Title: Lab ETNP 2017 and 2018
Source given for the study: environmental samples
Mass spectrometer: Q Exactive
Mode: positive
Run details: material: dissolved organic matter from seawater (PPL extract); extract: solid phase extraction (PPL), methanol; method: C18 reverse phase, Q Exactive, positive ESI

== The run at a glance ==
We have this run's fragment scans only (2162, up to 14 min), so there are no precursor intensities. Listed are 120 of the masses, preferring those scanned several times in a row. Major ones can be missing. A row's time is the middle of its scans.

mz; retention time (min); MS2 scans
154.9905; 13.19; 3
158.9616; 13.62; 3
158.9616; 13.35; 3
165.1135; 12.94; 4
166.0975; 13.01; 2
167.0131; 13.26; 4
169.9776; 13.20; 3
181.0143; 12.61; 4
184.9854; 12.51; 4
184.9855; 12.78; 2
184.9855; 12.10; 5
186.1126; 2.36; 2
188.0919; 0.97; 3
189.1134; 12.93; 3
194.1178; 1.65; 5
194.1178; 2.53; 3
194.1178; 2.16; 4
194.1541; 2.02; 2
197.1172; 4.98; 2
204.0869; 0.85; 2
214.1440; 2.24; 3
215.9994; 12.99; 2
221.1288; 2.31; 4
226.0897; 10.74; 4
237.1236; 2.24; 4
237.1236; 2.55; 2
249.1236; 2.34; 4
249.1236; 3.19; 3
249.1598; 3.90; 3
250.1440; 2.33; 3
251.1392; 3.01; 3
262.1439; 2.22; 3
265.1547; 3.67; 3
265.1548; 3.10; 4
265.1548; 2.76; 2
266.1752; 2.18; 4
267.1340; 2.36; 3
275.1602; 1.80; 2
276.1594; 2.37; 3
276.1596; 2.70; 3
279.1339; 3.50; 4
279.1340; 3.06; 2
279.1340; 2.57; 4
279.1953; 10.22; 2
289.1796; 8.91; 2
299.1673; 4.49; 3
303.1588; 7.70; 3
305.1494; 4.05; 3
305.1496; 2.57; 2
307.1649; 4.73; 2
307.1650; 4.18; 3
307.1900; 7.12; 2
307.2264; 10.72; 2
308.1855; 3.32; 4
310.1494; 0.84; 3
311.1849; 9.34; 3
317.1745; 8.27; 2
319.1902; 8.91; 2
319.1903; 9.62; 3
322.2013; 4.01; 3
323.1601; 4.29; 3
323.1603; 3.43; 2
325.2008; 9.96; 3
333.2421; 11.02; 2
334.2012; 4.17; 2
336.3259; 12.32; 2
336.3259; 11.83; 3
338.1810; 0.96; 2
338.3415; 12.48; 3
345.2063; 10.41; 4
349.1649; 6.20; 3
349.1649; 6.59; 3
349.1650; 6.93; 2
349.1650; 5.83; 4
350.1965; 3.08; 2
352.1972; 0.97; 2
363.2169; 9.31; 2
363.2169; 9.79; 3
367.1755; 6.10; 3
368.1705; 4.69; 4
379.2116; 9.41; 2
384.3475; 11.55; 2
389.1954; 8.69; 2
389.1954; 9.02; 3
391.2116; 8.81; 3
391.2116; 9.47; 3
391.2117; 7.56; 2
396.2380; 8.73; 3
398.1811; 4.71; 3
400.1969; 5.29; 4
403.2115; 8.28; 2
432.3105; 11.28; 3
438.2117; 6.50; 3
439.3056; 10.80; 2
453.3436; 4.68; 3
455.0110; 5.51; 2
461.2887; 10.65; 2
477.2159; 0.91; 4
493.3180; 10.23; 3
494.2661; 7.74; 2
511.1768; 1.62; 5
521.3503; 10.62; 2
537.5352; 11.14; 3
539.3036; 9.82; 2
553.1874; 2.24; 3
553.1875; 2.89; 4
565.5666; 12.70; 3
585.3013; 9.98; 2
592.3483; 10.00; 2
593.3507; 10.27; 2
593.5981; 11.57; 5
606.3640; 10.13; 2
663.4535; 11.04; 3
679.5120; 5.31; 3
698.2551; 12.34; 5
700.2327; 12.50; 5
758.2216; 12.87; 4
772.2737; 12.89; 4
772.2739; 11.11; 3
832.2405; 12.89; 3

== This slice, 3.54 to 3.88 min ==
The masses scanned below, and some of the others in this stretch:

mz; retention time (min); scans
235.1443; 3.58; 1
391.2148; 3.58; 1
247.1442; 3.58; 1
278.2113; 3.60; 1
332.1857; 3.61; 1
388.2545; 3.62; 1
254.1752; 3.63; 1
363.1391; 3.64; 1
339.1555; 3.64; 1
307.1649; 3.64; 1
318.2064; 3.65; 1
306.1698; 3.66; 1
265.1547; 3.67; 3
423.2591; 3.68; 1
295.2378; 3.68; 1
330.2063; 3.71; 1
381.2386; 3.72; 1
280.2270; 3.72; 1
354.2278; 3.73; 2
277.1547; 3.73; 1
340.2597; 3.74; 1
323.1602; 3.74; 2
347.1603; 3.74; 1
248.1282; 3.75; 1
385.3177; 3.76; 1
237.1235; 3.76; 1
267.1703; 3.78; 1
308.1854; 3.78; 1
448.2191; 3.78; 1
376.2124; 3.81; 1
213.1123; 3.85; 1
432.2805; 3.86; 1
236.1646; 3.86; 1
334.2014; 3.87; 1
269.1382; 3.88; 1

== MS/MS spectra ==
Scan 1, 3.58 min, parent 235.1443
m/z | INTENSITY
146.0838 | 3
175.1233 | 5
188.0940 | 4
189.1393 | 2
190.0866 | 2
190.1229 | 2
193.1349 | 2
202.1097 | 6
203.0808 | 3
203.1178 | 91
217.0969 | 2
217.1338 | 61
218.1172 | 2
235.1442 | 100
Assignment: Ion C13H19N2O2+, likely [M+H]+ of C13H18N2O2; structure open. Estimated probability 0.72.
Peak assignments:
  175.1233 = C11H15N2+
  203.1178 = C12H15N2O+
  217.1338 = C13H17N2O+
  235.1442 = C13H19N2O2+ (precursor)

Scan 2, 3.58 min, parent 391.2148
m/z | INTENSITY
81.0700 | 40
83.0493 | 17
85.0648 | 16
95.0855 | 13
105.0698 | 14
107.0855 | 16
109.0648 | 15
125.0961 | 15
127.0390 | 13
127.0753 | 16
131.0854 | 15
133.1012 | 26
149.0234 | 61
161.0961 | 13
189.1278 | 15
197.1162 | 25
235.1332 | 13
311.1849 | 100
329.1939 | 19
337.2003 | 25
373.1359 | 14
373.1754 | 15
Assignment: By mass alone: 131.0854 C10H11+, 127.0753 C7H11O2+, 127.0390 C6H7O3+, 125.0961 C8H13O+, 109.0648 C7H9O+, 107.0855 C8H11+, 105.0698 C8H9+, 95.0855 C7H11+, 85.0648 C5H9O+, 83.0493 C5H7O+, 81.0700 C6H9+.

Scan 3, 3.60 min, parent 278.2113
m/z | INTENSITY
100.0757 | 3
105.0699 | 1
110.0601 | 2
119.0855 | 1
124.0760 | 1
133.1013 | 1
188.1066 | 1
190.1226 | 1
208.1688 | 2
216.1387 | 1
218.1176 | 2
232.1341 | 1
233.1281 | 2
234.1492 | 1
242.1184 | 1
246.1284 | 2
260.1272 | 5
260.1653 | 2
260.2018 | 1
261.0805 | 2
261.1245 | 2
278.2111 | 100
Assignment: Ion formula probably C17H28NO2+. This ion alone may not settle the call.

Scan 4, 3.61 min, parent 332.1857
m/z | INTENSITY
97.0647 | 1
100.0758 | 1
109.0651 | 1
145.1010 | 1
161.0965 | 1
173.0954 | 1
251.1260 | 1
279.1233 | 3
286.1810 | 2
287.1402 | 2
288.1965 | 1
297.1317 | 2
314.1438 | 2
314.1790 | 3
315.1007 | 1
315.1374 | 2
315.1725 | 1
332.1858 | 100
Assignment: Ion formula probably C19H26NO4+. A better scan would help confirm this.

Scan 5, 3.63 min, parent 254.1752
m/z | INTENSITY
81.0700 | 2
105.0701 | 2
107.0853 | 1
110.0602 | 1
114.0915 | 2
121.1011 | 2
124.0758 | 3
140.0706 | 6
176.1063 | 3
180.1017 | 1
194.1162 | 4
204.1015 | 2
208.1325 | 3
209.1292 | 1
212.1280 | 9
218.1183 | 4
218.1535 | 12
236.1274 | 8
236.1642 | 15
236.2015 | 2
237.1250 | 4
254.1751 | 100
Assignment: Ion formula C14H24NO3+; adduct and structure open. Estimated probability 0.99.
Peak assignments:
  81.0700 = C6H9+
  105.0701 = C8H9+
  107.0853 = C8H11+
  110.0602 = C6H8NO+
  114.0915 = C6H12NO+
  124.0758 = C7H10NO+
  140.0706 = C7H10NO2+
  176.1063 = C11H14NO+
  180.1017 = C10H14NO2+
  208.1325 = C12H18NO2+
  212.1280 = C11H18NO3+
  218.1535 = C14H20NO+
  236.1642 = C14H22NO2+
  254.1751 = C14H24NO3+ (precursor)

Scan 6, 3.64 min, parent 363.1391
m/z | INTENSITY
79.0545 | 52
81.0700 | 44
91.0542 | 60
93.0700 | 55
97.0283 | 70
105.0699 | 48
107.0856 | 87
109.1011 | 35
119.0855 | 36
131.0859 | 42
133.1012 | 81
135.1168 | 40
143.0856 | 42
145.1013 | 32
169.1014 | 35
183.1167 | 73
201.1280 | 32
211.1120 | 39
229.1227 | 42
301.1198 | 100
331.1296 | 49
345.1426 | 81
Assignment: By mass alone: 169.1014 C13H13+, 143.0856 C11H11+, 135.1168 C10H15+, 131.0859 C10H11+, 119.0855 C9H11+, 109.1011 C8H13+, 107.0856 C8H11+, 105.0699 C8H9+, 97.0283 C5H5O2+, 93.0700 C7H9+, 91.0542 C7H7+, 81.0700 C6H9+, 79.0545 C6H7+. Commonly read as 91.0542 (benzyl or tropylium), though other structures fit.

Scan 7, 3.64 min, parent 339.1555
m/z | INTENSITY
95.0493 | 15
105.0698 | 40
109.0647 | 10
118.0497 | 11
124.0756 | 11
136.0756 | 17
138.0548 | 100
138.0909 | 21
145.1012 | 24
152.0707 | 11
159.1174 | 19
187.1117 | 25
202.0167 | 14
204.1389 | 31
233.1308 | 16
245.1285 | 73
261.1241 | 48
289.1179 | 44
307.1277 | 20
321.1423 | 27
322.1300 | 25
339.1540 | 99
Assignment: Ion formula probably C16H23N2O6+. Estimated probability 0.72.
Peak assignments:
  95.0493 = C6H7O+
  105.0698 = C8H9+
  109.0647 = C7H9O+
  118.0497 = C4H8NO3+
  124.0756 = C7H10NO+
  136.0756 = C8H10NO+
  138.0548 = C7H8NO2+
  138.0909 = C8H12NO+
  152.0707 = C8H10NO2+
  159.1174 = C12H15+
  187.1117 = C13H15O+
  204.1389 = C13H18NO+
  245.1285 = C14H17N2O2+
  261.1241 = C14H17N2O3+
  289.1179 = C15H17N2O4+
  307.1277 = C15H19N2O5+
  322.1300 = C16H20NO6+
  339.1540 = C16H23N2O6+ (precursor)

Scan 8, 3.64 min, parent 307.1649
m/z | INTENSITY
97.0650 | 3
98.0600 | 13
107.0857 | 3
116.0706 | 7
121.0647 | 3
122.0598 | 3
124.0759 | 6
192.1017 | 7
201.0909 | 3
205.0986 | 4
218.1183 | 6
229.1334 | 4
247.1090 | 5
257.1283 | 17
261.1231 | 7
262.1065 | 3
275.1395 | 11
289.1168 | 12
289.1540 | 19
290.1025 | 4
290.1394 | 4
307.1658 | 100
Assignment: Ion formula probably C16H23N2O4+. Estimated probability 0.83.
Peak assignments:
  97.0650 = C6H9O+
  98.0600 = C5H8NO+
  107.0857 = C8H11+
  116.0706 = C5H10NO2+
  121.0647 = C8H9O+
  122.0598 = C7H8NO+
  124.0759 = C7H10NO+
  192.1017 = C11H14NO2+
  201.0909 = C13H13O2+
  218.1183 = C13H16NO2+
  229.1334 = C14H17N2O+
  257.1283 = C15H17N2O2+
  261.1231 = C14H17N2O3+
  262.1065 = C14H16NO4+
  275.1395 = C15H19N2O3+
  289.1540 = C16H21N2O3+
  290.1394 = C16H20NO4+
  307.1658 = C16H23N2O4+ (precursor)

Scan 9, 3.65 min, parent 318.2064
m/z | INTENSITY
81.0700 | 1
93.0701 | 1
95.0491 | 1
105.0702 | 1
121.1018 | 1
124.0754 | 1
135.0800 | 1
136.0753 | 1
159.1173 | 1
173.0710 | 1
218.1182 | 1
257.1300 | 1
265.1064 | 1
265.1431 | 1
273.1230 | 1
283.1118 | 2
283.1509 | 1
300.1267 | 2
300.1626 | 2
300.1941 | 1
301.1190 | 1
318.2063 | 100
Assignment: Ion formula probably C19H28NO3+.

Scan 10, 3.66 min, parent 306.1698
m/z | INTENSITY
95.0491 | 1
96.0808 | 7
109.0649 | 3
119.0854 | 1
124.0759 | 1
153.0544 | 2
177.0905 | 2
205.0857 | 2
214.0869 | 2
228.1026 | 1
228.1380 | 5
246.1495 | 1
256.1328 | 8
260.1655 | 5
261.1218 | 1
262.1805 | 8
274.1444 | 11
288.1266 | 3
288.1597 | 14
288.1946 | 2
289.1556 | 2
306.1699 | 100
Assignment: Ion C17H24NO4+, likely [M+H]+ of C17H23NO4; structure open. Estimated probability 0.85.
Peak assignments:
  95.0491 = C6H7O+
  96.0808 = C6H10N+
  109.0649 = C7H9O+
  119.0854 = C9H11+
  124.0759 = C7H10NO+
  153.0544 = C8H9O3+
  177.0905 = C11H13O2+
  205.0857 = C12H13O3+
  228.1026 = C14H14NO2+
  228.1380 = C15H18NO+
  246.1495 = C15H20NO2+
  256.1328 = C16H18NO2+
  260.1655 = C16H22NO2+
  262.1805 = C16H24NO2+
  274.1444 = C16H20NO3+
  288.1597 = C17H22NO3+
  306.1699 = C17H24NO4+ (precursor)

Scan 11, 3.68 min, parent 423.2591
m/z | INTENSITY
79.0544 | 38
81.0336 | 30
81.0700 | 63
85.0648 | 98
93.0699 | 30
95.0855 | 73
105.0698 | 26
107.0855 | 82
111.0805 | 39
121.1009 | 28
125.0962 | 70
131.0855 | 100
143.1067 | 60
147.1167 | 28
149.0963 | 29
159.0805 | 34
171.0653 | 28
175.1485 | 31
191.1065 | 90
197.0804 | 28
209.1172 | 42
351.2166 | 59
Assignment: Ion formula probably C20H39O9+. Estimated probability 0.75.
Peak assignments:
  79.0544 = C6H7+
  81.0336 = C5H5O+
  81.0700 = C6H9+
  85.0648 = C5H9O+
  93.0699 = C7H9+
  95.0855 = C7H11+
  105.0698 = C8H9+
  107.0855 = C8H11+
  111.0805 = C7H11O+
  125.0962 = C8H13O+
  131.0855 = C10H11+
  143.1067 = C8H15O2+
  147.1167 = C11H15+
  149.0963 = C10H13O+
  159.0805 = C11H11O+
  171.0653 = C8H11O4+
  175.1485 = C13H19+
  191.1065 = C12H15O2+
  197.0804 = C10H13O4+
  209.1172 = C12H17O3+
  351.2166 = C20H31O5+

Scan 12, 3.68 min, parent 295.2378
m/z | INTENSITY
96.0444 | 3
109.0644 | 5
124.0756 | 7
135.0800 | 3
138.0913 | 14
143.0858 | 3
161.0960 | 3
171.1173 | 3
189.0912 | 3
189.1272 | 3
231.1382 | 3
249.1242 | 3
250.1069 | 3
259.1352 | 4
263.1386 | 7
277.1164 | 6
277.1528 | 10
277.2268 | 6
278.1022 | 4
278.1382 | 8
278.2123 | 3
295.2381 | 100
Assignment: Ion formula probably C17H31N2O2+. A better scan would help confirm this.

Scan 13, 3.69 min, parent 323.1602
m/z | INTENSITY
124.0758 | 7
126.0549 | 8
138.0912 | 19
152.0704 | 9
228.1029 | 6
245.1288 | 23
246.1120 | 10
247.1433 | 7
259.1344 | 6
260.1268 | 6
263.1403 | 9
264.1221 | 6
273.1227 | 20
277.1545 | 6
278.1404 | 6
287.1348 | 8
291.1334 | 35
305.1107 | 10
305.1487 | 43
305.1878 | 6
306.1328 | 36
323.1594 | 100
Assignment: Ion formula C16H23N2O5+; adduct and structure open. Estimated probability 0.99.
Peak assignments:
  124.0758 = C7H10NO+
  126.0549 = C6H8NO2+
  138.0912 = C8H12NO+
  152.0704 = C8H10NO2+
  228.1029 = C14H14NO2+
  245.1288 = C14H17N2O2+
  246.1120 = C14H16NO3+
  247.1433 = C14H19N2O2+
  264.1221 = C14H18NO4+
  273.1227 = C15H17N2O3+
  277.1545 = C15H21N2O3+
  291.1334 = C15H19N2O4+
  305.1487 = C16H21N2O4+
  306.1328 = C16H20NO5+
  323.1594 = C16H23N2O5+ (precursor)

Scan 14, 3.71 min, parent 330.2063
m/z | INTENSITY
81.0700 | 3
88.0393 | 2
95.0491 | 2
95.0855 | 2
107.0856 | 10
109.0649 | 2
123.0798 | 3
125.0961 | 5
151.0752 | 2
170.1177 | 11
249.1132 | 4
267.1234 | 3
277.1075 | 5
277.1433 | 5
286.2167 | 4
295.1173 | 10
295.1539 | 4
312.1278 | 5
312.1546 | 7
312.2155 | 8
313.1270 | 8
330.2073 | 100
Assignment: Ion formula probably C20H28NO3+. Estimated probability 0.89.
Peak assignments:
  81.0700 = C6H9+
  88.0393 = C3H6NO2+
  95.0491 = C6H7O+
  95.0855 = C7H11+
  107.0856 = C8H11+
  109.0649 = C7H9O+
  123.0798 = C8H11O+
  125.0961 = C8H13O+
  151.0752 = C9H11O2+
  170.1177 = C9H16NO2+
  286.2167 = C19H28NO+
  330.2073 = C20H28NO3+ (precursor)

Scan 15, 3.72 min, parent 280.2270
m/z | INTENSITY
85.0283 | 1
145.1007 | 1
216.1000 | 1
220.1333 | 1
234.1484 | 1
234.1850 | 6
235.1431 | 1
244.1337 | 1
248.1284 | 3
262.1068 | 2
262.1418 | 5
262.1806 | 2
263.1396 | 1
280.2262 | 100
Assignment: Ion formula probably C17H30NO2+. This spectrum alone may not be enough to confirm it.

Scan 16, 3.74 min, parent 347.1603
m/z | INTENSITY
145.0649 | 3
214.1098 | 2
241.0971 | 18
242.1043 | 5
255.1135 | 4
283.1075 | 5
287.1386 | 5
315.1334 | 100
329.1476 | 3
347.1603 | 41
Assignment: Tentatively COc1cc(-c2nc3c(n2O)C(=O)CC(C)(C)C3)cc(OC)c1OC or a related isomer (C18H22N2O5, [M+H]+). Estimated probability 0.52.
Peak assignments:
  241.0971 = C14H13N2O2+
  255.1135 = C15H15N2O2+
  283.1075 = C16H15N2O3+
  287.1386 = C16H19N2O3+
  315.1334 = C17H19N2O4+
  347.1603 = C18H23N2O5+ (precursor)

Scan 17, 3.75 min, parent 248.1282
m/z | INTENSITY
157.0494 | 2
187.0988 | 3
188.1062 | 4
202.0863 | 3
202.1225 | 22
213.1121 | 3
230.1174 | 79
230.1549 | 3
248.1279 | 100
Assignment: Ion formula C14H18NO3+; adduct and structure open. Estimated probability 1.00.
Peak assignments:
  188.1062 = C12H14NO+
  202.0863 = C12H12NO2+
  202.1225 = C13H16NO+
  230.1174 = C14H16NO2+
  248.1279 = C14H18NO3+ (precursor)

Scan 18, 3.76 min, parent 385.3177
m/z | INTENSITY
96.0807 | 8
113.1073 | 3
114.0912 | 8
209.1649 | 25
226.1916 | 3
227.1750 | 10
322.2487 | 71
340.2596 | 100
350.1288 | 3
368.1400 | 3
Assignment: Mass differences fit C2H7N to 340.2596. Tentative formulas, best first: C20H41N4O3+ 0.70. The first would be C20H40N4O3 as [M+H]+. Under C20H41N4O3+: peaks explained: 340.2596 C18H34N3O3+, 322.2487 C18H32N3O2+, 227.1750 C12H23N2O2+, 209.1649 C12H21N2O+, 114.0912 C6H12NO+, 96.0807 C6H10N+.

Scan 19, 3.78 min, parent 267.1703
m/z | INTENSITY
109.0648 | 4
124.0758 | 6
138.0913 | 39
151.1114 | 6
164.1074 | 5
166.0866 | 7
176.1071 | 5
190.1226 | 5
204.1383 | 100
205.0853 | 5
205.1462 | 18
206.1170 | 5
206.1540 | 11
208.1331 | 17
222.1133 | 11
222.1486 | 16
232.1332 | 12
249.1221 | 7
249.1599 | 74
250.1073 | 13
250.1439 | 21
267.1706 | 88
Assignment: Ion formula C14H23N2O3+; adduct and structure open. Estimated probability 1.00.
Peak assignments:
  124.0758 = C7H10NO+
  138.0913 = C8H12NO+
  151.1114 = C10H15O+
  164.1074 = C10H14NO+
  166.0866 = C9H12NO2+
  176.1071 = C11H14NO+
  190.1226 = C12H16NO+
  204.1383 = C13H18NO+
  205.1462 = C13H19NO+•
  206.1170 = C12H16NO2+
  206.1540 = C13H20NO+
  208.1331 = C12H18NO2+
  222.1133 = C12H16NO3+
  222.1486 = C13H20NO2+
  232.1332 = C14H18NO2+
  249.1599 = C14H21N2O2+
  250.1439 = C14H20NO3+
  267.1706 = C14H23N2O3+ (precursor)

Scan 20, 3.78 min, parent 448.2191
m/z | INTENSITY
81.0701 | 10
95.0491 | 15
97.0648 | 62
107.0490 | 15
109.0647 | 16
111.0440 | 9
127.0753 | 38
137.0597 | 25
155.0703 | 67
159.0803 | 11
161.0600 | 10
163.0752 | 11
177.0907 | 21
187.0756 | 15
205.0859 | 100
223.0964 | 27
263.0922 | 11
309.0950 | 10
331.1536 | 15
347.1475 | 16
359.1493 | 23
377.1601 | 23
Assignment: Ion C20H34NO10+, likely [M+NH4]+ of C20H30O10; structure open. Estimated probability 0.97.
Peak assignments:
  81.0701 = C6H9+
  95.0491 = C6H7O+
  97.0648 = C6H9O+
  107.0490 = C7H7O+
  109.0647 = C7H9O+
  111.0440 = C6H7O2+
  127.0753 = C7H11O2+
  137.0597 = C8H9O2+
  155.0703 = C8H11O3+
  159.0803 = C11H11O+
  161.0600 = C10H9O2+
  163.0752 = C10H11O2+
  177.0907 = C11H13O2+
  187.0756 = C12H11O2+
  205.0859 = C12H13O3+
  223.0964 = C12H15O4+
  331.1536 = C19H23O5+
  347.1475 = C19H23O6+
  359.1493 = C20H23O6+
  377.1601 = C20H25O7+

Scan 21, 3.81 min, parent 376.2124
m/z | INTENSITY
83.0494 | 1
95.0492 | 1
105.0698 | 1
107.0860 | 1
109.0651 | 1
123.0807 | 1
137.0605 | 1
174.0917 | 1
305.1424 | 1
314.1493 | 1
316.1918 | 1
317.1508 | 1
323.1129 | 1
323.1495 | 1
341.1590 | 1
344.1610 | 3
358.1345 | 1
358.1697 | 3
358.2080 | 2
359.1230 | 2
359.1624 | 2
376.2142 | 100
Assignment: Mass differences fit C2H4O2 to 316.1918. By mass alone: 137.0605 C8H9O2+, 123.0807 C8H11O+, 109.0651 C7H9O+, 107.0860 C8H11+, 105.0698 C8H9+, 95.0492 C6H7O+, 83.0494 C5H7O+.

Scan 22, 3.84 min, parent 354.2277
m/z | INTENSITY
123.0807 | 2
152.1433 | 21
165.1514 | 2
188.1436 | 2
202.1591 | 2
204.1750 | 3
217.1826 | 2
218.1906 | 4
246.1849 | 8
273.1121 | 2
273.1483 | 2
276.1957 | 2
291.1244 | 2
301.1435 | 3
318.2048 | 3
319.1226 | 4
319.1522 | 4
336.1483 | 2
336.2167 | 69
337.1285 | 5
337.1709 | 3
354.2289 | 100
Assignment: Tentatively CC(C)(C)c1ccc(CCCNC(C=O)C(O)C(O)C(O)CO)cc1 or a related isomer (C19H31NO5, [M+H]+). Estimated probability 0.67.
Peak assignments:
  152.1433 = C10H18N+
  218.1906 = C15H24N+
  246.1849 = C16H24NO+
  318.2048 = C19H28NO3+
  336.2167 = C19H30NO4+
  354.2289 = C19H32NO5+ (precursor)

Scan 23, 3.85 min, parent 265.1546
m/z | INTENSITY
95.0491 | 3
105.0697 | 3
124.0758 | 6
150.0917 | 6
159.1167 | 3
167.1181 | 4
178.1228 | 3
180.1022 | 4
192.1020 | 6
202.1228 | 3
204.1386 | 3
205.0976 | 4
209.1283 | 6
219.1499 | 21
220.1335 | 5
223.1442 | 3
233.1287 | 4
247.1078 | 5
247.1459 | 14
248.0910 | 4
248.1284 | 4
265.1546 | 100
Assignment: Ion formula C14H21N2O3+; adduct and structure open. A better scan would help confirm this. Estimated probability 0.97.
Peak assignments:
  95.0491 = C6H7O+
  105.0697 = C8H9+
  124.0758 = C7H10NO+
  150.0917 = C9H12NO+
  159.1167 = C12H15+
  167.1181 = C9H15N2O+
  178.1228 = C11H16NO+
  180.1022 = C10H14NO2+
  192.1020 = C11H14NO2+
  202.1228 = C13H16NO+
  204.1386 = C13H18NO+
  205.0976 = C11H13N2O2+
  209.1283 = C11H17N2O2+
  219.1499 = C13H19N2O+
  220.1335 = C13H18NO2+
  223.1442 = C12H19N2O2+
  233.1287 = C13H17N2O2+
  248.1284 = C14H18NO3+
  265.1546 = C14H21N2O3+ (precursor)

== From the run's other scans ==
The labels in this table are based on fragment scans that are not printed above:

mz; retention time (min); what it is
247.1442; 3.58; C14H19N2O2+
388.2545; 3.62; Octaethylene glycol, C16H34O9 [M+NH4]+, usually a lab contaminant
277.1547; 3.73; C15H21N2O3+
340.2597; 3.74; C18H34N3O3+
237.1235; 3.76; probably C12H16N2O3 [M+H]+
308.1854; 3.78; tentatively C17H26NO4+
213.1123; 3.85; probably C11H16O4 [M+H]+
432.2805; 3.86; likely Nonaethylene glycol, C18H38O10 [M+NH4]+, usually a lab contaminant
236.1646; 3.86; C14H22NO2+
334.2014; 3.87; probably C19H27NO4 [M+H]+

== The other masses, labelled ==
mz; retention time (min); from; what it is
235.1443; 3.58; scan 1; probably C13H18N2O2 [M+H]+
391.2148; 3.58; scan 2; unknown
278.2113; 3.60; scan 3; tentatively C17H28NO2+
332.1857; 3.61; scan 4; tentatively C19H26NO4+
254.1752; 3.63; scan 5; C14H24NO3+
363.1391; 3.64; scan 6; unknown
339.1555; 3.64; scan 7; tentatively C16H23N2O6+
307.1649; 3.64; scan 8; tentatively C16H23N2O4+
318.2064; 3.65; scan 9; tentatively C19H28NO3+
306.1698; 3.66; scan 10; probably C17H23NO4 [M+H]+
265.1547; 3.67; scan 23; probably C14H21N2O3+
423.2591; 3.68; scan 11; tentatively C20H39O9+
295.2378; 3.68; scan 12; tentatively C17H31N2O2+
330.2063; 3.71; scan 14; tentatively C20H28NO3+
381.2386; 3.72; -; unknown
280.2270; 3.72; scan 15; tentatively C17H30NO2+
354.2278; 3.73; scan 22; tentatively CC(C)(C)c1ccc(CCCNC(C=O)C(O)C(O)C(O)CO)cc1 or an isomer, C19H31NO5 [M+H]+
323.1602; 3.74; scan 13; C16H23N2O5+
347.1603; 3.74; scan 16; tentatively COc1cc(-c2nc3c(n2O)C(=O)CC(C)(C)C3)cc(OC)c1OC or an isomer, C18H22N2O5 [M+H]+
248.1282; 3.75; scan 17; C14H18NO3+
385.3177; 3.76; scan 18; unknown
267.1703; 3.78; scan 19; C14H23N2O3+
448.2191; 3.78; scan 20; probably C20H30O10 [M+NH4]+
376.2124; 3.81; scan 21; unknown
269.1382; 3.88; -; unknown